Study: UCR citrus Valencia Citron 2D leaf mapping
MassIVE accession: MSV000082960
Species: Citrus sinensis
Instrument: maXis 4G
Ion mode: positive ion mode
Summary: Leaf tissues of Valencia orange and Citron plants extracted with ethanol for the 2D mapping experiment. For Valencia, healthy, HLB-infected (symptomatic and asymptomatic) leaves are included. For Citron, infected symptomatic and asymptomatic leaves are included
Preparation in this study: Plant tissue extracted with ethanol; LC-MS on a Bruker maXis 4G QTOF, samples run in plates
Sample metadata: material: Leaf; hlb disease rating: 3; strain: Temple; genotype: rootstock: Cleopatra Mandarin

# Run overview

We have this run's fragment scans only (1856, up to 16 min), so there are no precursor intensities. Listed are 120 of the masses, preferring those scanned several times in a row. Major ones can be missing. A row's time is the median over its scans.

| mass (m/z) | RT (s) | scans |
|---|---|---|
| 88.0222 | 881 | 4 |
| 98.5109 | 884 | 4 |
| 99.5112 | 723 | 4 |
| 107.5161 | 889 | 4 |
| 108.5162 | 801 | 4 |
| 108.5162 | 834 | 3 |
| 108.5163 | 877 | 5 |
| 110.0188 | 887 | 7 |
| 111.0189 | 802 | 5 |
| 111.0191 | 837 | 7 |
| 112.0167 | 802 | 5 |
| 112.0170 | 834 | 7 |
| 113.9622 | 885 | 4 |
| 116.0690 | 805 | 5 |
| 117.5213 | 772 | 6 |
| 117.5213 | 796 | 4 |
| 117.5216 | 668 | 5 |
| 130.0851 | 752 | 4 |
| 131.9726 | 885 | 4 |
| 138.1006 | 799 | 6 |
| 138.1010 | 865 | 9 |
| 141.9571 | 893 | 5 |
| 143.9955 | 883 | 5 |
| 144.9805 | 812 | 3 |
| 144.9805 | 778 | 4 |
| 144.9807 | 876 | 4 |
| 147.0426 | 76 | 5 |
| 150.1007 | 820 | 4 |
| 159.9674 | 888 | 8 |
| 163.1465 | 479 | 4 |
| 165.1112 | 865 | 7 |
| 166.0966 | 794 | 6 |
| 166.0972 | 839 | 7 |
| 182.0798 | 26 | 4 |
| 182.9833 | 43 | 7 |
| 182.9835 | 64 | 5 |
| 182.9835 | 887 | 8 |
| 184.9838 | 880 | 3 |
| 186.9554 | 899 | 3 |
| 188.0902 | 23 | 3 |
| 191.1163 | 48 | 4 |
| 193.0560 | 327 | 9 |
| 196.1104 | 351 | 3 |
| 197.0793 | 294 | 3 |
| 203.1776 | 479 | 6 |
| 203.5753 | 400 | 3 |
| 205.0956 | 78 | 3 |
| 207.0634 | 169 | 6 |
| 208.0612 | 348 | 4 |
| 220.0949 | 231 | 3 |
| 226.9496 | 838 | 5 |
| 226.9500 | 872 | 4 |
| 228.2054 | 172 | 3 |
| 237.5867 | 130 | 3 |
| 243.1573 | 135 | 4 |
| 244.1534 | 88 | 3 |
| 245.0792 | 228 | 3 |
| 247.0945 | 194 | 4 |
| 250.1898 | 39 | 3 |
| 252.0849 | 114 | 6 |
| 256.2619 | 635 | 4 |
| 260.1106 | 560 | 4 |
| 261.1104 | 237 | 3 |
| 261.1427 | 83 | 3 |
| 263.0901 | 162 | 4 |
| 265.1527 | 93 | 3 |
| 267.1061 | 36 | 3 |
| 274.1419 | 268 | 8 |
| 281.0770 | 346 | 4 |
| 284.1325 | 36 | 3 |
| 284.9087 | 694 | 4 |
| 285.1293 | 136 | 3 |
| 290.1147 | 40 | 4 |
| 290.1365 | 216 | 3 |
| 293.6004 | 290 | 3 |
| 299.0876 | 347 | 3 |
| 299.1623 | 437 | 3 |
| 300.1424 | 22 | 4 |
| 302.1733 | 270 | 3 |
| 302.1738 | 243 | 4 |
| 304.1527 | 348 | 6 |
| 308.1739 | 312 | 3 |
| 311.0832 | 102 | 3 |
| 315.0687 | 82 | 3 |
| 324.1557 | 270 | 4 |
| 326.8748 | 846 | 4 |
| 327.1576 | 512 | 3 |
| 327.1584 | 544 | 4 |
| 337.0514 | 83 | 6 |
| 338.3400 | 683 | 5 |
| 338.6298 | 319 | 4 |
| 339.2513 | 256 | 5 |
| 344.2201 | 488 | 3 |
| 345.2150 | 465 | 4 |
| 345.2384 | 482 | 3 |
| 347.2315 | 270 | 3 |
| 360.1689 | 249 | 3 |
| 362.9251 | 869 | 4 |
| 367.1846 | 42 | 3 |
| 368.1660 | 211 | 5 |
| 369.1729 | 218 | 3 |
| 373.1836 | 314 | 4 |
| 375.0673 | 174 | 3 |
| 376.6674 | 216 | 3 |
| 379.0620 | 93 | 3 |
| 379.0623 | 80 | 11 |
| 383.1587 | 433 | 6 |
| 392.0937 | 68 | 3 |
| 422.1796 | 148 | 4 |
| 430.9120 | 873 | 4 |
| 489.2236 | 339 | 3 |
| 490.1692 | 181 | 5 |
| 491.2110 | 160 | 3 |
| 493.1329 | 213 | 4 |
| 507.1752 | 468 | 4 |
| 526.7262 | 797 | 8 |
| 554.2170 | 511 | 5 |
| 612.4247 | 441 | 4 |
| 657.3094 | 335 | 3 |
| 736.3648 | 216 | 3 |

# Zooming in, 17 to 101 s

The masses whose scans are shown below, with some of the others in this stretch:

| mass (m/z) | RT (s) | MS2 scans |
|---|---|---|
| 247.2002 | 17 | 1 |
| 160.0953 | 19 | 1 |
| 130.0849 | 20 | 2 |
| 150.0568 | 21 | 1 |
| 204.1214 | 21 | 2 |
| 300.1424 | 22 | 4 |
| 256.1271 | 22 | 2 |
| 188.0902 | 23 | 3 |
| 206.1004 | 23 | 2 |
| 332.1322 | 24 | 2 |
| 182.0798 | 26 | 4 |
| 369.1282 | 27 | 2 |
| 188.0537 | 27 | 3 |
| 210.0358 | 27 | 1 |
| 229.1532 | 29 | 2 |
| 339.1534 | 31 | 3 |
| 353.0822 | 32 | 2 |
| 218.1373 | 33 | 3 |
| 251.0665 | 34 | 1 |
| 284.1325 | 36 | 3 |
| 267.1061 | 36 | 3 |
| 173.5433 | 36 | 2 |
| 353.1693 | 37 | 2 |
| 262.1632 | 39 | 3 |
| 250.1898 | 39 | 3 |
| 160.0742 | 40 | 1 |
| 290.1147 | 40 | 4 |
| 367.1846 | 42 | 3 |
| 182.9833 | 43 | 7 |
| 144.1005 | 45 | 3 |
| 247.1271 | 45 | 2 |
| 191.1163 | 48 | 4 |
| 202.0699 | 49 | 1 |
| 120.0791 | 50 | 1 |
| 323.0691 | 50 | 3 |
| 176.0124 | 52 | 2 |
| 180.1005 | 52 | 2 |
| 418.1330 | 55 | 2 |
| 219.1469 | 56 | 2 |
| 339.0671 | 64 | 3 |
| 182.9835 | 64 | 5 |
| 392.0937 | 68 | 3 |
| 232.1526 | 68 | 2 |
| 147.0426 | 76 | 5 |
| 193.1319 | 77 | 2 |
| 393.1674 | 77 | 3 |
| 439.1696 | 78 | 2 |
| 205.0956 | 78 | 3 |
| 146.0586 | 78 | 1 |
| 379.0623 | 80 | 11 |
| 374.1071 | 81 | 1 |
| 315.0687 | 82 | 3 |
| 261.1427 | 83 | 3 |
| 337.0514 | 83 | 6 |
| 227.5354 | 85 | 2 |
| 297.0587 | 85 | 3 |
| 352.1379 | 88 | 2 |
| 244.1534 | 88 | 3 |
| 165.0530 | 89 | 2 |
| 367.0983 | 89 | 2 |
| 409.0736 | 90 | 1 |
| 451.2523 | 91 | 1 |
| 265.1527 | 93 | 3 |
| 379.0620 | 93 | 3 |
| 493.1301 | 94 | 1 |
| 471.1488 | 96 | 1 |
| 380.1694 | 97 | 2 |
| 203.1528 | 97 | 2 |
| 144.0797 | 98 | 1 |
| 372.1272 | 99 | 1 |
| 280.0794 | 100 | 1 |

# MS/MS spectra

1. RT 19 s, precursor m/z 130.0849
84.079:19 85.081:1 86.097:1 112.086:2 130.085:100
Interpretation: C6H12NO2+; most likely C6H11NO2 as [M+H]+. No structure assigned.
Peaks:
- 84.079: C5H10N+ (loss of CH2O2)
- 130.085: C6H12NO2+ precursor

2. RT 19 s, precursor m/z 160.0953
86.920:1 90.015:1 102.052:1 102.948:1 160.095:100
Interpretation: Ion formula probably C7H14NO3+. A better scan would help confirm this.

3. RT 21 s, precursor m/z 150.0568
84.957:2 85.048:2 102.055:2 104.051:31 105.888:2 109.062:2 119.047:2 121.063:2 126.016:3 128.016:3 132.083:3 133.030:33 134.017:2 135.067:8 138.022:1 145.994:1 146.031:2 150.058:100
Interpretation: Mass differences fit NH3 to 133.030, CH2O2 to 104.051. Small ions: 102.055 C4H8NO2+. No confident formula. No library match.

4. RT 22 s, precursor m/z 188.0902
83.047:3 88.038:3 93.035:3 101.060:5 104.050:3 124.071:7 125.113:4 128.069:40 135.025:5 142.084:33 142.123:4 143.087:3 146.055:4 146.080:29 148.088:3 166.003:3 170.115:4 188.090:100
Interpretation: C8H14NO4+; most likely C8H13NO4 as [M+H]+. No structure assigned.
Peaks:
- 83.047: C5H7O+
- 88.038: C3H6NO2+
- 101.060: C5H9O2+ (loss of C3H5NO2)
- 104.050: C7H6N+
- 128.069: C6H10NO2+ (loss of C2H4O2)
- 142.084: C7H12NO2+ (loss of CH2O2)
- 146.080: C6H12NO3+ (loss of C2H2O)
- 188.090: C8H14NO4+ precursor

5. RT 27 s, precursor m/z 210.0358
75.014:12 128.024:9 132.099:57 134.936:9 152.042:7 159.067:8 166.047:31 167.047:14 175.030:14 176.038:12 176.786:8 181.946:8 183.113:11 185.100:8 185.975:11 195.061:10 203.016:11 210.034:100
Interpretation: Ion formula probably C7H9NNaO5+. This ion alone may not settle the call.

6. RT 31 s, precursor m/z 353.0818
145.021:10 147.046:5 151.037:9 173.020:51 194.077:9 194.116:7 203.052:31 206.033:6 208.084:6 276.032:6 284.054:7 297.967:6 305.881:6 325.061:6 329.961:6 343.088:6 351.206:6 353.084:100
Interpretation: Ion formula probably C14H18NaO9+. This ion alone may not settle the call.
Peaks:
- 151.037: C8H7O3+
- 173.020: C8H6NaO3+
- 353.084: C14H18NaO9+ precursor

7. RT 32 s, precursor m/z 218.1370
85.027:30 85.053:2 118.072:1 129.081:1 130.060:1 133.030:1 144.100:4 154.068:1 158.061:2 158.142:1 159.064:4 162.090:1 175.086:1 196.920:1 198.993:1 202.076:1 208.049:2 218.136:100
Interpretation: Ion formula probably C10H20NO4+.
Peaks:
- 85.027: C4H5O2+
- 144.100: C7H14NO2+ (loss of C3H6O2)
- 159.064: C7H11O4+ (loss of C3H9N)
- 218.136: C10H20NO4+ precursor

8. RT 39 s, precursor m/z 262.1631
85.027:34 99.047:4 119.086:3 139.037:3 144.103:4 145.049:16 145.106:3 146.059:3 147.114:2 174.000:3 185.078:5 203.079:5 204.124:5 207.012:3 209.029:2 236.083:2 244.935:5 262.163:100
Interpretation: Ion formula C12H24NO5+; adduct and structure open. A better scan would help confirm this.
Peaks:
- 85.027: C4H5O2+
- 139.037: C7H7O3+
- 145.049: C6H9O4+
- 146.059: C9H8NO+
- 185.078: C9H13O4+
- 262.163: C12H24NO5+ precursor

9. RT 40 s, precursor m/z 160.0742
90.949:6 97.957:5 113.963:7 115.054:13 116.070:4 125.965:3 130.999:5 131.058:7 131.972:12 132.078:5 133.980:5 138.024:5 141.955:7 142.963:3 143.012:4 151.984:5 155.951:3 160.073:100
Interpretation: Mass differences fit CO to 132.078. Small ions: 115.054 C9H7+. No confident formula. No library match.

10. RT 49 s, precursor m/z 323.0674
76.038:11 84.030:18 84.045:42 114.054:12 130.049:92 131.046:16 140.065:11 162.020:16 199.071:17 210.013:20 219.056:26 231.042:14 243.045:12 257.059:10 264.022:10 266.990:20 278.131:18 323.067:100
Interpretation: Small ions: 114.054 C5H8NO2+, 84.045 C4H6NO+, 76.038 C2H6NO2+. Possible markers: 84.045 (glutamate or glutamine fragment). No confident formula. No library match.

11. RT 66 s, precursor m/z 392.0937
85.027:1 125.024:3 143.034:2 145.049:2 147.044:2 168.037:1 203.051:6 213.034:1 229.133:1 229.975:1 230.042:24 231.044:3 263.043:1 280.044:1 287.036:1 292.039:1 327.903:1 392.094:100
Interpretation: C16H19NNaO9+; most likely C16H19NO9 as [M+Na]+. No structure assigned.
Peaks:
- 85.027: C4H5O2+
- 125.024: C6H5O3+
- 143.034: C6H7O4+
- 145.049: C6H9O4+
- 147.044: C9H7O2+
- 203.051: C6H12NaO6+
- 230.042: C10H9NNaO4+
- 280.044: C12H10NO7+
- 392.094: C16H19NNaO9+ precursor
Chance of each structure for C16H19NO9 [M+Na]+:
- O=C(O)CC1(OC2OC(CO)C(O)C(O)C2O)C(=O)Nc2ccccc21 (0.15)
- not listed (0.85)

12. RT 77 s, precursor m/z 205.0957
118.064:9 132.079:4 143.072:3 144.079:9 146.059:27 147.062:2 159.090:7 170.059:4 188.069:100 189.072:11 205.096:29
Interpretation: [M+H]+ of Tryptophan (C11H12N2O2); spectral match. c1ccc2[nH]cc(CC(N)C(=O)O)c2c1 Could also be O=C(O)CNCc1c[nH]c2ccccc12.
Peaks:
- 118.064: C8H8N+ (loss of C3H5NO2)
- 132.079: C9H10N+ (loss of C2H3NO2)
- 144.079: C10H10N+ (loss of CH3NO2)
- 146.059: C9H8NO+ (loss of C2H5NO)
- 159.090: C10H11N2+ (loss of CH2O2)
- 170.059: C11H8NO+ (loss of H2O + NH3)
- 188.069: C11H10NO2+ (loss of NH3)
- 205.096: C11H13N2O2+ precursor

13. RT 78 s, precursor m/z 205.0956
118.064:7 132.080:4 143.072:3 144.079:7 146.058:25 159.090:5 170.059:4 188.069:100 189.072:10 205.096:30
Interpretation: C11H12N2O2, seen as [M+H]+. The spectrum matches Tryptophan, NC(Cc1c[nH]c2ccccc12)C(=O)O (MSI level 2). Ambiguous: O=C(O)CNCc1c[nH]c2ccccc12 fits too.
Peaks:
- 118.064: C8H8N+ (loss of C3H5NO2)
- 132.080: C9H10N+ (loss of C2H3NO2)
- 144.079: C10H10N+ (loss of CH3NO2)
- 146.058: C9H8NO+ (loss of C2H5NO)
- 159.090: C10H11N2+ (loss of CH2O2)
- 170.059: C11H8NO+ (loss of H2O + NH3)
- 188.069: C11H10NO2+ (loss of NH3)
- 205.096: C11H13N2O2+ precursor

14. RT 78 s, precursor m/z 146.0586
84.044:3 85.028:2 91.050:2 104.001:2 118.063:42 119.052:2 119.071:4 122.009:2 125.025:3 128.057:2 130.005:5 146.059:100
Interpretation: Ion formula C9H8NO+; adduct and structure open. A better scan would help confirm this.
Peaks:
- 118.063: C8H8N+ (loss of CO)
- 146.059: C9H8NO+ precursor

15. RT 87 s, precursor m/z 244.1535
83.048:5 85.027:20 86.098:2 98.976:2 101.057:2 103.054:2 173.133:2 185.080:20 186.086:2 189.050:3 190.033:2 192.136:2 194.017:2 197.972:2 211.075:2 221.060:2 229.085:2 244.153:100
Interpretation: Level 3: CAR 5:1 | C12H21NO4 | [M+H]+.
Peaks:
- 83.048: C5H7O+
- 85.027: C4H5O2+
- 103.054: C8H7+
- 185.080: C9H13O4+ (loss of C3H9N)
- 244.153: C12H22NO4+ precursor

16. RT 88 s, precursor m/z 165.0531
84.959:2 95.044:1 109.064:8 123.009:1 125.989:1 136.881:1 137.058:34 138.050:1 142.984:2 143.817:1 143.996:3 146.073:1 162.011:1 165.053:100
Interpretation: Ion formula C9H9O3+; adduct and structure open. A better scan would help confirm this.
Peaks:
- 109.064: C7H9O+ (loss of C2O2)
- 137.058: C8H9O2+ (loss of CO)
- 165.053: C9H9O3+ precursor

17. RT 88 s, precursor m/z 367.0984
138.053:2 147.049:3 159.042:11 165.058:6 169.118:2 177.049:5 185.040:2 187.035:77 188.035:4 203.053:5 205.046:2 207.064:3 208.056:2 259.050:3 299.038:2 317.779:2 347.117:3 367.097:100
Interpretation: C15H20NaO9+; most likely C15H20O9 as [M+Na]+. No structure assigned.
Peaks:
- 187.035: C9H8NaO3+
- 207.064: C11H11O4+
- 367.097: C15H20NaO9+ precursor

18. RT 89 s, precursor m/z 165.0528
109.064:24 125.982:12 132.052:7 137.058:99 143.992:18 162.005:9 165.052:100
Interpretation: Ion formula C9H9O3+; adduct and structure open.
Peaks:
- 109.064: C7H9O+ (loss of C2O2)
- 137.058: C8H9O2+ (loss of CO)
- 165.052: C9H9O3+ precursor

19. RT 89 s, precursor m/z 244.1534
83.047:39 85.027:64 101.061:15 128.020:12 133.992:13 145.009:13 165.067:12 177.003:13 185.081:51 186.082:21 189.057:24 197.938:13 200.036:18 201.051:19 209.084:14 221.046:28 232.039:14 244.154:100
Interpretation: Level 3: CAR 5:1 | C12H21NO4 | [M+H]+.
Peaks:
- 83.047: C5H7O+
- 85.027: C4H5O2+
- 185.081: C9H13O4+ (loss of C3H9N)
- 244.154: C12H22NO4+ precursor

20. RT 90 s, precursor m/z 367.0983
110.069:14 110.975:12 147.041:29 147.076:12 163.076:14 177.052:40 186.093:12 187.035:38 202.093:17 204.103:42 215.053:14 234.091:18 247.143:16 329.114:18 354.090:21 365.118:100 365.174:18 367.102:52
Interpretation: Mass differences fit C6H12O6 to 187.035. No confident formula. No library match.

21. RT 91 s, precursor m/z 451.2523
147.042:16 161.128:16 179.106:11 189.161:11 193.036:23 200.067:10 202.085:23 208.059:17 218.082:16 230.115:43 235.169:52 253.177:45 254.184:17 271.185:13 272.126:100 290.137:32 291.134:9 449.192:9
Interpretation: Ion formula probably C21H39O10+. A better scan would help confirm this.

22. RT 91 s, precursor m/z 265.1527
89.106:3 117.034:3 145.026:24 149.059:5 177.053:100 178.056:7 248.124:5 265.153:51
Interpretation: [M+H]+, C14H20N2O3, COc1cc(C=CC(=O)NCCCCN)ccc1O, Feruloylputrescine [level 2].
Peaks:
- 89.106: C4H13N2+ from *NCCCCN
- 117.034: C8H5O+
- 145.026: C9H5O2+
- 149.059: C9H9O2+ from *C=Cc1ccc(O)c(OC)c1
- 177.053: C10H9O3+ feruloyl acylium
- 265.153: C14H21N2O3+ precursor

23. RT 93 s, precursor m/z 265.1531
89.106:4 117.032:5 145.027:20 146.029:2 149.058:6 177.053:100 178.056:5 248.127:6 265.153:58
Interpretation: Neutral formula C14H20N2O3 ([M+H]+); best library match Feruloylputrescine, SMILES COc1cc(C=CC(=O)NCCCCN)ccc1O.
Peaks:
- 89.106: C4H13N2+ from *NCCCCN
- 117.032: C8H5O+
- 145.027: C9H5O2+
- 149.058: C9H9O2+ from *C=Cc1ccc(O)c(OC)c1
- 177.053: C10H9O3+ feruloyl acylium
- 248.127: C14H18NO3+ (loss of NH3)
- 265.153: C14H21N2O3+ precursor

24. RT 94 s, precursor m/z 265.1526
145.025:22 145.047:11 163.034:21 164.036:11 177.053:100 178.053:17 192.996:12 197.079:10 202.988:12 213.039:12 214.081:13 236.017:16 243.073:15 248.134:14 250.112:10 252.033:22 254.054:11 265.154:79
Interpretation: Ion formula C14H21N2O3+; adduct and structure open. A better scan would help confirm this. Some main peaks are unassigned, so the spectrum may be mixed.

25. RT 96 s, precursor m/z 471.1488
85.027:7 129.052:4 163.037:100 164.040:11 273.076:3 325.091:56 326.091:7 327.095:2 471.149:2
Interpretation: C21H27O12+; most likely C21H26O12 as [M+H]+. No structure assigned.
Peaks:
- 85.027: C4H5O2+
- 163.037: C9H7O3+
- 325.091: C15H17O8+
- 471.149: C21H27O12+ precursor
Chance of each structure for C21H26O12 [M+H]+:
- CC1OC(OCC2OC(Oc3ccc4ccc(=O)oc4c3)C(O)C(O)C2O)C(O)C(O)C1O (0.43)
- CC1OC(OC2C(Oc3ccc4ccc(=O)oc4c3)OC(CO)C(O)C2O)C(O)C(O)C1O (0.06)
- not listed (0.51)

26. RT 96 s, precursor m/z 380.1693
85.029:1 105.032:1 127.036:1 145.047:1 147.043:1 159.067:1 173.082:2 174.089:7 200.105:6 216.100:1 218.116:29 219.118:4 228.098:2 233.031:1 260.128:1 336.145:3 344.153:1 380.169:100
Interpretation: C19H26NO7+; most likely C19H25NO7 as [M+H]+. No structure assigned.
Peaks:
- 174.089: C11H12NO+
- 200.105: C13H14NO+
- 218.116: C13H16NO2+
- 336.145: C17H22NO6+ (loss of C2H4O)
- 380.169: C19H26NO7+ precursor

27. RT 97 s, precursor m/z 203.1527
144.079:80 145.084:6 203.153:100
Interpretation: Ion formula C13H19N2+; adduct and structure open. Likely class: Indoles and derivatives.
Peaks:
- 144.079: C10H10N+ (loss of C3H9N)
- 203.153: C13H19N2+ precursor

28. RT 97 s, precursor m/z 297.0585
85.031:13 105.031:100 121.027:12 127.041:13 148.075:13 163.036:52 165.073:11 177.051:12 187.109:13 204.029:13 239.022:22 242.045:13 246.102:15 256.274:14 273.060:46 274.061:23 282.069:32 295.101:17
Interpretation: Ion formula probably C13H13O8+. A better scan would help confirm this. Some main peaks are unassigned, so the spectrum may be mixed.

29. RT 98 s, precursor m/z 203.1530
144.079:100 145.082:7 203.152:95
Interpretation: Ion formula C13H19N2+; adduct and structure open. Likely class: Indoles and derivatives.
Peaks:
- 144.079: C10H10N+ (loss of C3H9N)
- 203.152: C13H19N2+ precursor

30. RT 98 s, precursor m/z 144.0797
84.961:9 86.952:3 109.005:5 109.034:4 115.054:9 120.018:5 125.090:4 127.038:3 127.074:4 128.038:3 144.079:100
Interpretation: Ion formula probably C10H10N+. A better scan would help confirm this.

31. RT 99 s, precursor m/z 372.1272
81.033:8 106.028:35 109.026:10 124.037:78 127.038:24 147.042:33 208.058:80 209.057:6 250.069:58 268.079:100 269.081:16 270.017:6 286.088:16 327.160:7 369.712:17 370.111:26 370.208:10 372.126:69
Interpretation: C16H22NO9+; most likely C16H21NO9 as [M+H]+. No structure assigned.
Peaks:
- 81.033: C5H5O+
- 106.028: C6H4NO+
- 124.037: C6H6NO2+
- 127.038: C6H7O3+
- 147.042: C9H7O2+
- 208.058: C10H10NO4+
- 209.057: C14H9O2+
- 250.069: C12H12NO5+
- 268.079: C12H14NO6+
- 286.088: C12H16NO7+ (loss of C4H6O2)
- 372.126: C16H22NO9+ precursor
Chance of each structure for C16H21NO9 [M+H]+:
- CC(C)(OC1OC(COC(=O)c2cccnc2)C(O)C(O)C1O)C(=O)O (in silico) (0.13)
- not listed (0.87)

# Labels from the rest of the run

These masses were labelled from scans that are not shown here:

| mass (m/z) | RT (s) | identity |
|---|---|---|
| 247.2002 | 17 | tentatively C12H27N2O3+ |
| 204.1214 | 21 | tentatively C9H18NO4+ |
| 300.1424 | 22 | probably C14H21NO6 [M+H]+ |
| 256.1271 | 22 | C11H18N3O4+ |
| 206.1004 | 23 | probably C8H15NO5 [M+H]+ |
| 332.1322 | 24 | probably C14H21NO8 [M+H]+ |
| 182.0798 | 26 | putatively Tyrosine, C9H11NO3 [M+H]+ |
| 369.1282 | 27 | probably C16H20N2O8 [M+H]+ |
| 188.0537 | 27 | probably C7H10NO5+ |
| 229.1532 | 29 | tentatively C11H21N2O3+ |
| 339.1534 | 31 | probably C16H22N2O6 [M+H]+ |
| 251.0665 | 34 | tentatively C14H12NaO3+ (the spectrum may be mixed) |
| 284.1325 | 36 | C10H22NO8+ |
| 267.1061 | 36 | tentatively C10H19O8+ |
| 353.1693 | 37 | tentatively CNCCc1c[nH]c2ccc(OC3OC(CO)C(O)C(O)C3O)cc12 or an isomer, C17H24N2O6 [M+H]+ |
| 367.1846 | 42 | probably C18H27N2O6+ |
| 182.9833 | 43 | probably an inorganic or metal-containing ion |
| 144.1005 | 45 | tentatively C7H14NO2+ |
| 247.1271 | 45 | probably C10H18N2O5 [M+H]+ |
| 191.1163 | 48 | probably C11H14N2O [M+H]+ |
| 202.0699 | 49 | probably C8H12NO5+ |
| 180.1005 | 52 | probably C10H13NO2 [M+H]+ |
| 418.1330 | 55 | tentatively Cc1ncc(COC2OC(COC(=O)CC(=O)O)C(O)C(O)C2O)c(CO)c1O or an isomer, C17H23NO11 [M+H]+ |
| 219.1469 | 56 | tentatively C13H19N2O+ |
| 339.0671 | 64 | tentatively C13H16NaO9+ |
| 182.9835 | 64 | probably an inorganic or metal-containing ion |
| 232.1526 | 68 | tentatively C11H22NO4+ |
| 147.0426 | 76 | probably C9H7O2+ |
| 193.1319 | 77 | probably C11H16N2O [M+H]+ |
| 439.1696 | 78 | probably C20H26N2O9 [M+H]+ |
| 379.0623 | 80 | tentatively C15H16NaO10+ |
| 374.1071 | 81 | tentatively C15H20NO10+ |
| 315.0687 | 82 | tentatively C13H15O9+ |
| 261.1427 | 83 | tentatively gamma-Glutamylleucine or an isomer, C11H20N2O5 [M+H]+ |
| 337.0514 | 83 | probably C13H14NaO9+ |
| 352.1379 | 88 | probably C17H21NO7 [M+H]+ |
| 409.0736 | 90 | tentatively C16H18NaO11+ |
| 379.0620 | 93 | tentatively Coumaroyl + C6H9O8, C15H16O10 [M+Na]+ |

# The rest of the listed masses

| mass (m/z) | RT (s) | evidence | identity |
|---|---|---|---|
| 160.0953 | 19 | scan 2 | tentatively C7H14NO3+ |
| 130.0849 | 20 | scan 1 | probably C6H11NO2 [M+H]+ |
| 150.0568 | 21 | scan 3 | unknown |
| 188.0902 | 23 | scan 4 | probably C8H13NO4 [M+H]+ |
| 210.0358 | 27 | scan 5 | tentatively C7H9NNaO5+ |
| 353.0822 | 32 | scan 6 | tentatively C14H18NaO9+ |
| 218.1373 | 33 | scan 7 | tentatively C10H20NO4+ |
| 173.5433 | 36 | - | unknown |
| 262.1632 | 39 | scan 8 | probably C12H24NO5+ |
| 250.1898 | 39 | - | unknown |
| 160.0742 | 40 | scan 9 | unknown |
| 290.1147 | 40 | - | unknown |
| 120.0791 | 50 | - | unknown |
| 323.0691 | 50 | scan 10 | unknown |
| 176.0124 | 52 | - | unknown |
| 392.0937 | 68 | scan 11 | probably C16H19NO9 [M+Na]+ |
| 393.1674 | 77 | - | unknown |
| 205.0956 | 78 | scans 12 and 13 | putatively Tryptophan or an isomer, C11H12N2O2 [M+H]+ |
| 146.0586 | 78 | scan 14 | probably C9H8NO+ |
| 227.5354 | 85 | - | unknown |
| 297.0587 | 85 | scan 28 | tentatively C13H13O8+ (the spectrum may be mixed) |
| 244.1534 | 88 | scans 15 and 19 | CAR 5:1, C12H21NO4 [M+H]+ |
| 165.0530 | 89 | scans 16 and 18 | probably C9H9O3+ |
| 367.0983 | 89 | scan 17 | probably C15H20O9 [M+Na]+ |
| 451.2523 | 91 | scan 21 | tentatively C21H39O10+ |
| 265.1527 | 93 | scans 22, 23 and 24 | putatively Feruloylputrescine, C14H20N2O3 [M+H]+ |
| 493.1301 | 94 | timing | probably [M+Na]+ of the molecule that gives 471.1488 (C21H26O12) |
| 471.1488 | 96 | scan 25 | probably C21H26O12 [M+H]+ |
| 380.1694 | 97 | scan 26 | probably C19H25NO7 [M+H]+ |
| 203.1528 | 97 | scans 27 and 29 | C13H19N2+ |
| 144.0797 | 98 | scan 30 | tentatively C10H10N+ |
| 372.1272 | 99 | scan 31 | probably C16H21NO9 [M+H]+ |
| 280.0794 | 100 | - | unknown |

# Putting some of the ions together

- At 96 s, 2 masses probably come from one molecule, C21H26O12: 471.1488 [M+H]+ and 493.1301 [M+Na]+.